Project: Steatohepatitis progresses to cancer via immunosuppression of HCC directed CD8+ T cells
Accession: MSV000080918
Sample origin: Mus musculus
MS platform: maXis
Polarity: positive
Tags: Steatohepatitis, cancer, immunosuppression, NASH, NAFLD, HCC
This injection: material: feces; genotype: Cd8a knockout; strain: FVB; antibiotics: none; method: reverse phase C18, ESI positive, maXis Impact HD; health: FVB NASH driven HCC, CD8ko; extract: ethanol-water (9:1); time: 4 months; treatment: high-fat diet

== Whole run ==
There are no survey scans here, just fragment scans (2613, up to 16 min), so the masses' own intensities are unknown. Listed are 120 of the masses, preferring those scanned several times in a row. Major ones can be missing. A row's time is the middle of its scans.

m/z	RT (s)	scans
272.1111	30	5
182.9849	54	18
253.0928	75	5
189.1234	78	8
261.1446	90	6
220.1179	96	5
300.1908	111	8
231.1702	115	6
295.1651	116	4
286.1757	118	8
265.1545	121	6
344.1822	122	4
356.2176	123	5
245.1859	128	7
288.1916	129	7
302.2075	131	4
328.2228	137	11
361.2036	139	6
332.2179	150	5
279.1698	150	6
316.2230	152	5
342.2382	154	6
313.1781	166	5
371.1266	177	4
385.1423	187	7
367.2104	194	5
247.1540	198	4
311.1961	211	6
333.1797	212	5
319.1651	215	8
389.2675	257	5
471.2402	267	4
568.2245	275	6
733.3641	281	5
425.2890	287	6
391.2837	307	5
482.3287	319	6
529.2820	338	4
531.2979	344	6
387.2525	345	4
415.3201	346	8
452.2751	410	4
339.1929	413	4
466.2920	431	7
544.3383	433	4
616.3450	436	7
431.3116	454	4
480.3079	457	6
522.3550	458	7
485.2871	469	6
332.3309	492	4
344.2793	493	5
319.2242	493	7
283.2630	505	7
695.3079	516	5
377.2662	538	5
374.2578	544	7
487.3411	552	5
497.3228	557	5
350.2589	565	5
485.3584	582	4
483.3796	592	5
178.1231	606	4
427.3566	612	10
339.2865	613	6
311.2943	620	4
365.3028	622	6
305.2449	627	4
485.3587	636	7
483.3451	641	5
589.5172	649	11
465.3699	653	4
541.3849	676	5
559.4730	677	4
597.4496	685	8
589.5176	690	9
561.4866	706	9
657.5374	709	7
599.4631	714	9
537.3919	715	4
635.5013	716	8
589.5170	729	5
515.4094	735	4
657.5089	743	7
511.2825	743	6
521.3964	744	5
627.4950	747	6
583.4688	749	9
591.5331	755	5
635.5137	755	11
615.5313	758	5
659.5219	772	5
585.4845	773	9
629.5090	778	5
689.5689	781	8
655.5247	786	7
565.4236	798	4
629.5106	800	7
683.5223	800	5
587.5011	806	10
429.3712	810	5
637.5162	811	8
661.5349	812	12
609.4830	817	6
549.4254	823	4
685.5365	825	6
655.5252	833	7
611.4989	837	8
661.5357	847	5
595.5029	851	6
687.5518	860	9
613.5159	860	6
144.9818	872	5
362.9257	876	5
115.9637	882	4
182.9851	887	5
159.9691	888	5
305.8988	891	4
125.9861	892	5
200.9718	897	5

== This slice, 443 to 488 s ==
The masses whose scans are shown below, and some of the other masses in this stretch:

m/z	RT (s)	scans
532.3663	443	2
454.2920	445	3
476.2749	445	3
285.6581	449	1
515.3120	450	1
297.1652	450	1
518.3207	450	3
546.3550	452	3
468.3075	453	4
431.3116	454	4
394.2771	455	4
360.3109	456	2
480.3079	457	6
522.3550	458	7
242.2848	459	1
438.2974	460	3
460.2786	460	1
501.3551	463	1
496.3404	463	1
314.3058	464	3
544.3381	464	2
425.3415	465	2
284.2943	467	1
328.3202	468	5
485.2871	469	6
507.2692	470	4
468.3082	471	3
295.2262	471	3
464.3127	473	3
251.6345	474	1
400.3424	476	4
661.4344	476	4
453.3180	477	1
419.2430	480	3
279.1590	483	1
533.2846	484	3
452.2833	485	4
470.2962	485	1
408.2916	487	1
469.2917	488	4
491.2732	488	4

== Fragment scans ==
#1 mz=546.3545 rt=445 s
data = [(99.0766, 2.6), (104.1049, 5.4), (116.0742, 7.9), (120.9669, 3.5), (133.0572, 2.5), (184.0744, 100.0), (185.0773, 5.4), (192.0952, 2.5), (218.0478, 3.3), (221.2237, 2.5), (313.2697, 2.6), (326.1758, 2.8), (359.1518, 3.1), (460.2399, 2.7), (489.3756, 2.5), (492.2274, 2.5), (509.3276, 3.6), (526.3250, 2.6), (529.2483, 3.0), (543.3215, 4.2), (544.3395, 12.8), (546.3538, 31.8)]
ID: Composition C28H53NO7P+; not identified further.

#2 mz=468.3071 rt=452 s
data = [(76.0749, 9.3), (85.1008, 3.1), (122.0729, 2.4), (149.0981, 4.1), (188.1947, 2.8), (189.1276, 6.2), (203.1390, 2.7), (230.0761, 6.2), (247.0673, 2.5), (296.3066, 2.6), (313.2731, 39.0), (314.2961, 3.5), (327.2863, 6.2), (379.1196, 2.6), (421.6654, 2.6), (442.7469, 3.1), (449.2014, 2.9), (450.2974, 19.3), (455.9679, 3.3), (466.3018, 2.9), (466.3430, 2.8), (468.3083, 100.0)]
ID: Composition C22H47NO7P+; not identified further. This scan alone may not settle the call. (p = 0.96).
Peak assignments:
- 76.0749 = C3H10NO+
- 85.1008 = C6H13+
- 189.1276 = C13H17O+
- 313.2731 = C19H37O3+ (C3H10NO4P lost)
- 450.2974 = C22H45NO6P+ (H2O lost)
- 468.3083 = precursor

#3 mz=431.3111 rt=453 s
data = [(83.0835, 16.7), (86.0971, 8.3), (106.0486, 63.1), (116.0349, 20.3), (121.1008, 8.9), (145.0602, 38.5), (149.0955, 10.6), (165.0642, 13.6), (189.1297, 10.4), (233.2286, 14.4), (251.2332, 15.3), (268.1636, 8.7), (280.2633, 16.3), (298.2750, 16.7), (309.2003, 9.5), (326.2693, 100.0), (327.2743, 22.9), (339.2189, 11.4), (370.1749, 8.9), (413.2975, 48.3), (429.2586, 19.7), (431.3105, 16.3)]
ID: Ion formula probably C22H43N2O6+.

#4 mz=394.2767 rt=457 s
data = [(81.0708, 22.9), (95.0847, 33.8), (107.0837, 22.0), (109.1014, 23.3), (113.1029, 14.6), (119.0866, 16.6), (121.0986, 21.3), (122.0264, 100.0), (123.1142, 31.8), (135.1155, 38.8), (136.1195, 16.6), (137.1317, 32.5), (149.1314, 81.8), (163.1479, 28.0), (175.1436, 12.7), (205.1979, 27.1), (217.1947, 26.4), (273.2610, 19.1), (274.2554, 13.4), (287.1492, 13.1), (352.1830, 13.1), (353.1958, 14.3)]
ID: C23H40NO2S+; most likely C23H39NO2S as [M+H]+. No structure assigned. (p = 0.75). Likely class: Prenol lipids.
Peak assignments:
- 81.0708 = C6H9+
- 95.0847 = C7H11+
- 109.1014 = C8H13+
- 122.0264 = C3H8NO2S+
- 137.1317 = C10H17+
- 149.1314 = C11H17+
- 163.1479 = C12H19+
- 217.1947 = C16H25+ (C7H15NO2S lost)
- 273.2610 = C17H37S+ (C6H3NO2 lost)
- 274.2554 = C16H36NS+ (C7H4O2 lost)
Candidates for C23H39NO2S [M+H]+, with the chance of each:
- S-geranylgeranyl-cysteine, CC(C)=CCCC(C)=CCCC(C)=CCCC(C)=CCSCC(N)C(=O)O, p=0.38
- other, p=0.62

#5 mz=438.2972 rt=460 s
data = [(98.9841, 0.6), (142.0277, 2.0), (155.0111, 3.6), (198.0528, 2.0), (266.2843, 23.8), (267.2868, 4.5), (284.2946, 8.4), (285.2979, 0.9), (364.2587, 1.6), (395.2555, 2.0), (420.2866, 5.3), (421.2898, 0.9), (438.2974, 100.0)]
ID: Level 3: C21H44NO6P | [M+H]+ | LPE O-16:1 or isomer.
Peak assignments:
- 98.9841 = H4O4P+
- 155.0111 = C3H8O5P+
- 198.0528 = C5H13NO5P+
- 266.2843 = C18H36N+ (C3H9O6P lost)
- 284.2946 = C18H38NO+ (C3H7O5P lost)
- 420.2866 = C21H43NO5P+ (H2O lost)
- 438.2974 = precursor

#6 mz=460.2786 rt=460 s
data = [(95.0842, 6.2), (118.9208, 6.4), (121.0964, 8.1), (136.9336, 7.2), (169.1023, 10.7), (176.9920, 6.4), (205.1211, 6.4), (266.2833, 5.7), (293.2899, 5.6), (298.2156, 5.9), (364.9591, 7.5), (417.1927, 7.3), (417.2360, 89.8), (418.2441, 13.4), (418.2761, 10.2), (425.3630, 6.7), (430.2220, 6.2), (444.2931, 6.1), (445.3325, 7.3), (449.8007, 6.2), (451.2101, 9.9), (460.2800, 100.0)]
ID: Comes out with scan 5, and together they fit one molecule, C21H44NO6P, as [M+H]+ there and [M+Na]+ here. A weak lead: LPE O-16:1, C21H44NO6P, [M+Na]+. (p = 0.58).
Peak assignments:
- 176.9920 = C3H7NaO5P+
- 266.2833 = C18H36N+ (C3H8NaO6P lost)
- 298.2156 = C20H28NO+
- 417.2360 = C19H39NaO6P+ (C2H5N lost)
- 460.2800 = precursor

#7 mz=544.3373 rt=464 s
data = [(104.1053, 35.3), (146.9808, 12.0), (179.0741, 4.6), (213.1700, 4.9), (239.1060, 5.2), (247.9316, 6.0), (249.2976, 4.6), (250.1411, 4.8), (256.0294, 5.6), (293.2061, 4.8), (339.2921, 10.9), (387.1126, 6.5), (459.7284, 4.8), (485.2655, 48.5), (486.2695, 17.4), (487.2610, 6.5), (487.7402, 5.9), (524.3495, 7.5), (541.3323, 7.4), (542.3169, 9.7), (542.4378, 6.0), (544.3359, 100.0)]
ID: Likely the lipid LPC 18:1 (C26H52NO7P, [M+Na]+).

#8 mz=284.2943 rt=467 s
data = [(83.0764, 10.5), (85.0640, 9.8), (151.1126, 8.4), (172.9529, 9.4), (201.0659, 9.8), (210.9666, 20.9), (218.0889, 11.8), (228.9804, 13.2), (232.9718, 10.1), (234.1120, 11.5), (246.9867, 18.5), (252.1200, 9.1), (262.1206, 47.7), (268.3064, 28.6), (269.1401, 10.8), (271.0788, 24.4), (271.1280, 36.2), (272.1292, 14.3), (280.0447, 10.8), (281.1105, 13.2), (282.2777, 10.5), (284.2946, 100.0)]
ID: Ion formula probably C18H38NO+. Some main peaks are unassigned, so the spectrum may be mixed.

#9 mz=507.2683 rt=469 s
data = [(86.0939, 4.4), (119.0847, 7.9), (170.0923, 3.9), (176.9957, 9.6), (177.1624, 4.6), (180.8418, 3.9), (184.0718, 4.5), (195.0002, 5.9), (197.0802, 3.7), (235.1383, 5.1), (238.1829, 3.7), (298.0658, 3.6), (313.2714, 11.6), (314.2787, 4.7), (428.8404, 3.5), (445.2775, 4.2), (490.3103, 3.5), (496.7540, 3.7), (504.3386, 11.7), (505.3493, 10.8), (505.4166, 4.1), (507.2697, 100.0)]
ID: Fragments with one fitting formula: 170.0923 C7H12N3O2+.

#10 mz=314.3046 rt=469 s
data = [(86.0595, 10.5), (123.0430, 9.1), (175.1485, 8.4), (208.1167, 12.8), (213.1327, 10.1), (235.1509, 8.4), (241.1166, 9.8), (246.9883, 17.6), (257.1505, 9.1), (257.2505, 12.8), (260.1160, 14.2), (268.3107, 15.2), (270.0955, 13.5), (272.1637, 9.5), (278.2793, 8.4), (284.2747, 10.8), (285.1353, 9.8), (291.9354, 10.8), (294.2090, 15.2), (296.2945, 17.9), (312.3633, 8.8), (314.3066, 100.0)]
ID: Ion formula probably C19H40NO2+.

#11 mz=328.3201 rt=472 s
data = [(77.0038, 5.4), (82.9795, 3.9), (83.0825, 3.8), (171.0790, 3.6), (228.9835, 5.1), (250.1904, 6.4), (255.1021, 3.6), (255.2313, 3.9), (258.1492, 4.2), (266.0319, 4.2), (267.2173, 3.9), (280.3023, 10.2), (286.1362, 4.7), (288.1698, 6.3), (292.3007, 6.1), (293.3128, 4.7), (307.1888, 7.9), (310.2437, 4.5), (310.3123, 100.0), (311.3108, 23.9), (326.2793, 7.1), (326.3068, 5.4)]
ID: Ion formula probably C20H42NO2+.

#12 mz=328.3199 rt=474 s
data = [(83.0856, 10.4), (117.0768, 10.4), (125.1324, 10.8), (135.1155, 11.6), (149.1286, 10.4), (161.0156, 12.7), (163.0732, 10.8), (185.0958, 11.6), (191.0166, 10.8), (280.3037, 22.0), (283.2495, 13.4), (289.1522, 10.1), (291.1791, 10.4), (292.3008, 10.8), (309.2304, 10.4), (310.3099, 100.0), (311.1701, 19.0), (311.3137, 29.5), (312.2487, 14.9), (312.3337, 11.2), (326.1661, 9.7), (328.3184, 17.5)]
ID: Ion formula probably C20H42NO2+.

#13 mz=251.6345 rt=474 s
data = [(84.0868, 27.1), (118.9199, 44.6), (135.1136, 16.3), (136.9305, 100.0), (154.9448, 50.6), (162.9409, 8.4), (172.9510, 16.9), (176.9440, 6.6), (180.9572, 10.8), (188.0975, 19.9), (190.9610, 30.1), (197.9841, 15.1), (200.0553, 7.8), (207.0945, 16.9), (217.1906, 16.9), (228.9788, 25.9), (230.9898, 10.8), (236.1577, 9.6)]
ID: Likely inorganic or metal-containing ion. (p = 0.80)

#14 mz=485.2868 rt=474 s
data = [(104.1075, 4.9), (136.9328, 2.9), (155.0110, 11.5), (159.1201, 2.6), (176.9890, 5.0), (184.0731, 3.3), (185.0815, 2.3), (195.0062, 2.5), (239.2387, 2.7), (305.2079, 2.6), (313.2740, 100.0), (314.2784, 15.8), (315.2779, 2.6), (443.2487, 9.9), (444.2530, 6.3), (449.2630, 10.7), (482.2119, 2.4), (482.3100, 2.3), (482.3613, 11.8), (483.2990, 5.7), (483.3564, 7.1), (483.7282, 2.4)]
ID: A weak lead: LPG 16:0, C22H45O9P, [M+H]+. This scan alone may not settle the call. (p = 0.69).
Peak assignments:
- 155.0110 = C3H8O5P+
- 313.2740 = C19H37O3+ (C3H9O6P lost)

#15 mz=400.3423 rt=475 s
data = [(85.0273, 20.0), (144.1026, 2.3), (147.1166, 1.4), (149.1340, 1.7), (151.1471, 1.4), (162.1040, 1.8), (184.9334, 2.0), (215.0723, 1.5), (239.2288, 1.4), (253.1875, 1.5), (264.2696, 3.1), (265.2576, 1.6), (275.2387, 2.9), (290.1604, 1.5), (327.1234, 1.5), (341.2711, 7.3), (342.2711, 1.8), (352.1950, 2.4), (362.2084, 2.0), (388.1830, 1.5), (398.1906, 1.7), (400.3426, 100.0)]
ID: Composition C23H46NO4+; not identified further.

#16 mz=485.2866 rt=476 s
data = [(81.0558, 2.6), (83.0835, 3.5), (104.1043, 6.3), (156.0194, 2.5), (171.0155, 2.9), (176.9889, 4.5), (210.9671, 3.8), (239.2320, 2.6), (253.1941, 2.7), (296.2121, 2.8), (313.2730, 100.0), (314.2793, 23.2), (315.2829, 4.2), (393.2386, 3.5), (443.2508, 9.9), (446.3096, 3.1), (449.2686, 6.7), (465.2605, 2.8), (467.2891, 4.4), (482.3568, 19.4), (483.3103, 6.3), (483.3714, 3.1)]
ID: Likely the lipid LPG 16:0 (C22H45O9P, [M+H]+). (p = 0.72).
Peak assignments:
- 313.2730 = C19H37O3+ (C3H9O6P lost)

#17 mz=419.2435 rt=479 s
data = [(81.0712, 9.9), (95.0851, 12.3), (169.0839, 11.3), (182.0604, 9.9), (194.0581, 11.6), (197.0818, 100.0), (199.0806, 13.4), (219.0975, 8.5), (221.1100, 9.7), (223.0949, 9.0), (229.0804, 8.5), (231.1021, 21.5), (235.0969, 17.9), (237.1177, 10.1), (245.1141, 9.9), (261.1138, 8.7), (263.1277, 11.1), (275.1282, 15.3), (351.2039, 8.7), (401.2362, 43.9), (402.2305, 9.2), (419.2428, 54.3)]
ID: Composition C24H35O6+; not identified further. This scan alone may not settle the call.

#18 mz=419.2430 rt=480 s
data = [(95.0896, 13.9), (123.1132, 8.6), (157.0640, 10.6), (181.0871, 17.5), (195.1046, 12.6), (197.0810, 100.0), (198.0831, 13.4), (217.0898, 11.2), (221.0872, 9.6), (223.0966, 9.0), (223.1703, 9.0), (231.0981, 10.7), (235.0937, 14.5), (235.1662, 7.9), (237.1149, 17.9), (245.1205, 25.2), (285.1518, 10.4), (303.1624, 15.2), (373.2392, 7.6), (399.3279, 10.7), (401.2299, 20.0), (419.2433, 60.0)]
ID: Ion formula probably C24H35O6+.

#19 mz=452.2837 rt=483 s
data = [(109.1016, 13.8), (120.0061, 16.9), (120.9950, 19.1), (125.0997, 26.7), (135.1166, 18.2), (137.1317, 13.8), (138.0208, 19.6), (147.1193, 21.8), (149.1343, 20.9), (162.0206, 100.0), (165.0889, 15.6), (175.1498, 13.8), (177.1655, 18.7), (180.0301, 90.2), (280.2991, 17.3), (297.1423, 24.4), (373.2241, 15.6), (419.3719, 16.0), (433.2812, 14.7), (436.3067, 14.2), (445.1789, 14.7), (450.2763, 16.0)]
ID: Ion formula probably C25H42NO4S+. This scan alone may not settle the call.

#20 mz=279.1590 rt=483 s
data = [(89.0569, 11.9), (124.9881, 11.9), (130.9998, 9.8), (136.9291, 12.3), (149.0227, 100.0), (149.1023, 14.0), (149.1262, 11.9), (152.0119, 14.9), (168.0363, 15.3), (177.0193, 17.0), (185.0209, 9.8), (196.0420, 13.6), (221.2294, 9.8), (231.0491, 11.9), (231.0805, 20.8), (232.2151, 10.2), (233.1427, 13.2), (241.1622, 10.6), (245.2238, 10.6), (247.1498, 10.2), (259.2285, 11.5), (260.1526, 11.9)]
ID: Composition C16H23O4+; not identified further. Some main peaks are unassigned, so the spectrum may be mixed.

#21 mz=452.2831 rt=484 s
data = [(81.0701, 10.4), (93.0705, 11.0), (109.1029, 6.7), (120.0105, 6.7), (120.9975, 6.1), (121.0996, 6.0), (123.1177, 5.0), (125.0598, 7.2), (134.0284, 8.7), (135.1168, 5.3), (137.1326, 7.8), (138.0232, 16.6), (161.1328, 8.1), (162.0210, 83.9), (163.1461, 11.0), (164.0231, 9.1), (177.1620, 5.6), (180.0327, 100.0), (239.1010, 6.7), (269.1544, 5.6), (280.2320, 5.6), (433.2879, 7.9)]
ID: Ion formula probably C25H42NO4S+. This scan alone may not settle the call. (p = 0.76).
Peak assignments:
- 81.0701 = C6H9+
- 93.0705 = C7H9+
- 120.0105 = C3H6NO2S+
- 123.1177 = C9H15+
- 125.0598 = C7H9O2+
- 135.1168 = C10H15+
- 137.1326 = C10H17+
- 161.1328 = C12H17+
- 162.0210 = C5H8NO3S+
- 180.0327 = C5H10NO4S+
Candidates for C25H41NO4S [M+H]+, with the chance of each:
- CC(=O)NC(CS(=O)CC=C(C)CCC=C(C)CCC=C(C)CCC=C(C)C)C(=O)O, p=0.23
- other, p=0.77

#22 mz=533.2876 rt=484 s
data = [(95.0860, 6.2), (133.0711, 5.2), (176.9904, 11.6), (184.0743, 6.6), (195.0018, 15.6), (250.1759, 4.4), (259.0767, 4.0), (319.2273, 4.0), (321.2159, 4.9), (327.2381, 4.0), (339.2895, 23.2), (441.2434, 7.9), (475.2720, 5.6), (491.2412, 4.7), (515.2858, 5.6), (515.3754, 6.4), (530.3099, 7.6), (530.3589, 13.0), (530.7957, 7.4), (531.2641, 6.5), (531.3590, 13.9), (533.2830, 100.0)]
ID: Precursor loses C3H6 to 491.2412. Fragments with one fitting formula: 95.0860 C7H11+.

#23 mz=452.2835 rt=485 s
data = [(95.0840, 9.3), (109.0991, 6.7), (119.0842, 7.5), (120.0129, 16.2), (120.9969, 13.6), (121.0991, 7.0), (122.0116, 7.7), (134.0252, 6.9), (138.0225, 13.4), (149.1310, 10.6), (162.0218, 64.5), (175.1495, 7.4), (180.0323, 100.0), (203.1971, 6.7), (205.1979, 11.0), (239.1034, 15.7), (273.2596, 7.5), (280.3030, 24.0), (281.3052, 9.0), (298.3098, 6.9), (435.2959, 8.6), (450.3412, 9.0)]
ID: Ion formula probably C25H42NO4S+. This scan alone may not settle the call. (p = 0.71).
Peak assignments:
- 138.0225 = C3H8NO3S+
- 162.0218 = C5H8NO3S+
- 180.0323 = C5H10NO4S+
Candidates for C25H41NO4S [M+H]+, with the chance of each:
- CC(=O)NC(CS(=O)CC=C(C)CCC=C(C)CCC=C(C)CCC=C(C)C)C(=O)O, p=0.20
- other, p=0.80

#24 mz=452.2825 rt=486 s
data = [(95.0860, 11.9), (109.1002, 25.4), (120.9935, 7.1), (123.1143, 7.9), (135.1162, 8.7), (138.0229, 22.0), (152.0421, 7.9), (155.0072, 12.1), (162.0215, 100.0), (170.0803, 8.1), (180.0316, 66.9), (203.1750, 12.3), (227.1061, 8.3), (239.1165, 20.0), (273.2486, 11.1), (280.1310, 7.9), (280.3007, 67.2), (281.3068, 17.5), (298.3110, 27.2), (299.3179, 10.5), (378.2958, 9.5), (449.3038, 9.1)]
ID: Ion formula probably C25H42NO4S+. This scan alone may not settle the call. (p = 0.79).
Peak assignments:
- 95.0860 = C7H11+
- 109.1002 = C8H13+
- 135.1162 = C10H15+
- 162.0215 = C5H8NO3S+
- 170.0803 = C8H12NO3+
- 180.0316 = C5H10NO4S+
- 227.1061 = C15H15O2+
- 280.3007 = C19H38N+ (C6H4O4S lost)
Candidates for C25H41NO4S [M+H]+, with the chance of each:
- CC(=O)NC(CS(=O)CC=C(C)CCC=C(C)CCC=C(C)CCC=C(C)C)C(=O)O, p=0.23
- other, p=0.77

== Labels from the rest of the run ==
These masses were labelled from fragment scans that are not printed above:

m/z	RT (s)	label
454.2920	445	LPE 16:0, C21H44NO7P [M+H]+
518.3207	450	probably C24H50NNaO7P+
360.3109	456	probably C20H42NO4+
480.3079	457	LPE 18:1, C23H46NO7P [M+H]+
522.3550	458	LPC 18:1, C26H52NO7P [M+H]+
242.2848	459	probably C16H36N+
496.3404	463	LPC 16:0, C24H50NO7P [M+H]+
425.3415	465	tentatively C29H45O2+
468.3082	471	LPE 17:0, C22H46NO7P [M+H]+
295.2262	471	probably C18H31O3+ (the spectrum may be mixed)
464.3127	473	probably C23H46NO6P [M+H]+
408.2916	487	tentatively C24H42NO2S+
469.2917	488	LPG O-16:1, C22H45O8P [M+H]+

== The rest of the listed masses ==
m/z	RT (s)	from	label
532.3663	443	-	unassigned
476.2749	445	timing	probably [M+Na]+ of the molecule that gives 454.2920 (LPE 16:0)
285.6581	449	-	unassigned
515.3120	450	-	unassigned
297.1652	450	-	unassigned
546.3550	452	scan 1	probably C28H53NO7P+
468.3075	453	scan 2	probably C22H47NO7P+
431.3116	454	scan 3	tentatively C22H43N2O6+
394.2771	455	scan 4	probably C23H39NO2S [M+H]+
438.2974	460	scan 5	tentatively LPE O-16:1 or an isomer, C21H44NO6P [M+H]+
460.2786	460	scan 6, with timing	probably [M+Na]+ of the molecule that gives 438.2974 (tentatively LPE O-16:1 or an isomer)
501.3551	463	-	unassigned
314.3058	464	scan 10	tentatively C19H40NO2+
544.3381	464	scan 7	likely LPC 18:1, C26H52NO7P [M+Na]+
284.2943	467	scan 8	tentatively C18H38NO+ (the spectrum may be mixed)
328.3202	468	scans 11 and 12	tentatively C20H42NO2+
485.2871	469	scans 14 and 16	likely LPG 16:0, C22H45O9P [M+H]+
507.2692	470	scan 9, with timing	probably [M+Na]+ of the molecule that gives 485.2871 (likely LPG 16:0)
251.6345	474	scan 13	probably an inorganic or metal-containing ion
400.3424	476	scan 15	probably C23H46NO4+
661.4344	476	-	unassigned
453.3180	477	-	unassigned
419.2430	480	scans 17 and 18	probably C24H35O6+
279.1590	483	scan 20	probably C16H23O4+ (the spectrum may be mixed)
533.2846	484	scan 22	unassigned
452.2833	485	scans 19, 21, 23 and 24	tentatively C25H42NO4S+
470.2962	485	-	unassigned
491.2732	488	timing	probably [M+Na]+ of the molecule that gives 469.2917 (LPG O-16:1)

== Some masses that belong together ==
- At 445 s, 2 masses probably come from one molecule, LPE 16:0 (C21H44NO7P): 454.2920 [M+H]+ and 476.2749 [M+Na]+.
- At 460 s, 2 masses probably come from one molecule, tentatively LPE O-16:1 or an isomer (C21H44NO6P): 438.2974 [M+H]+ and 460.2786 [M+Na]+.
- At 469 s, 2 masses probably come from one molecule, likely LPG 16:0 (C22H45O9P): 485.2871 [M+H]+ and 507.2692 [M+Na]+.
- At 488 s, 2 masses probably come from one molecule, LPG O-16:1 (C22H45O8P): 469.2917 [M+H]+ and 491.2732 [M+Na]+.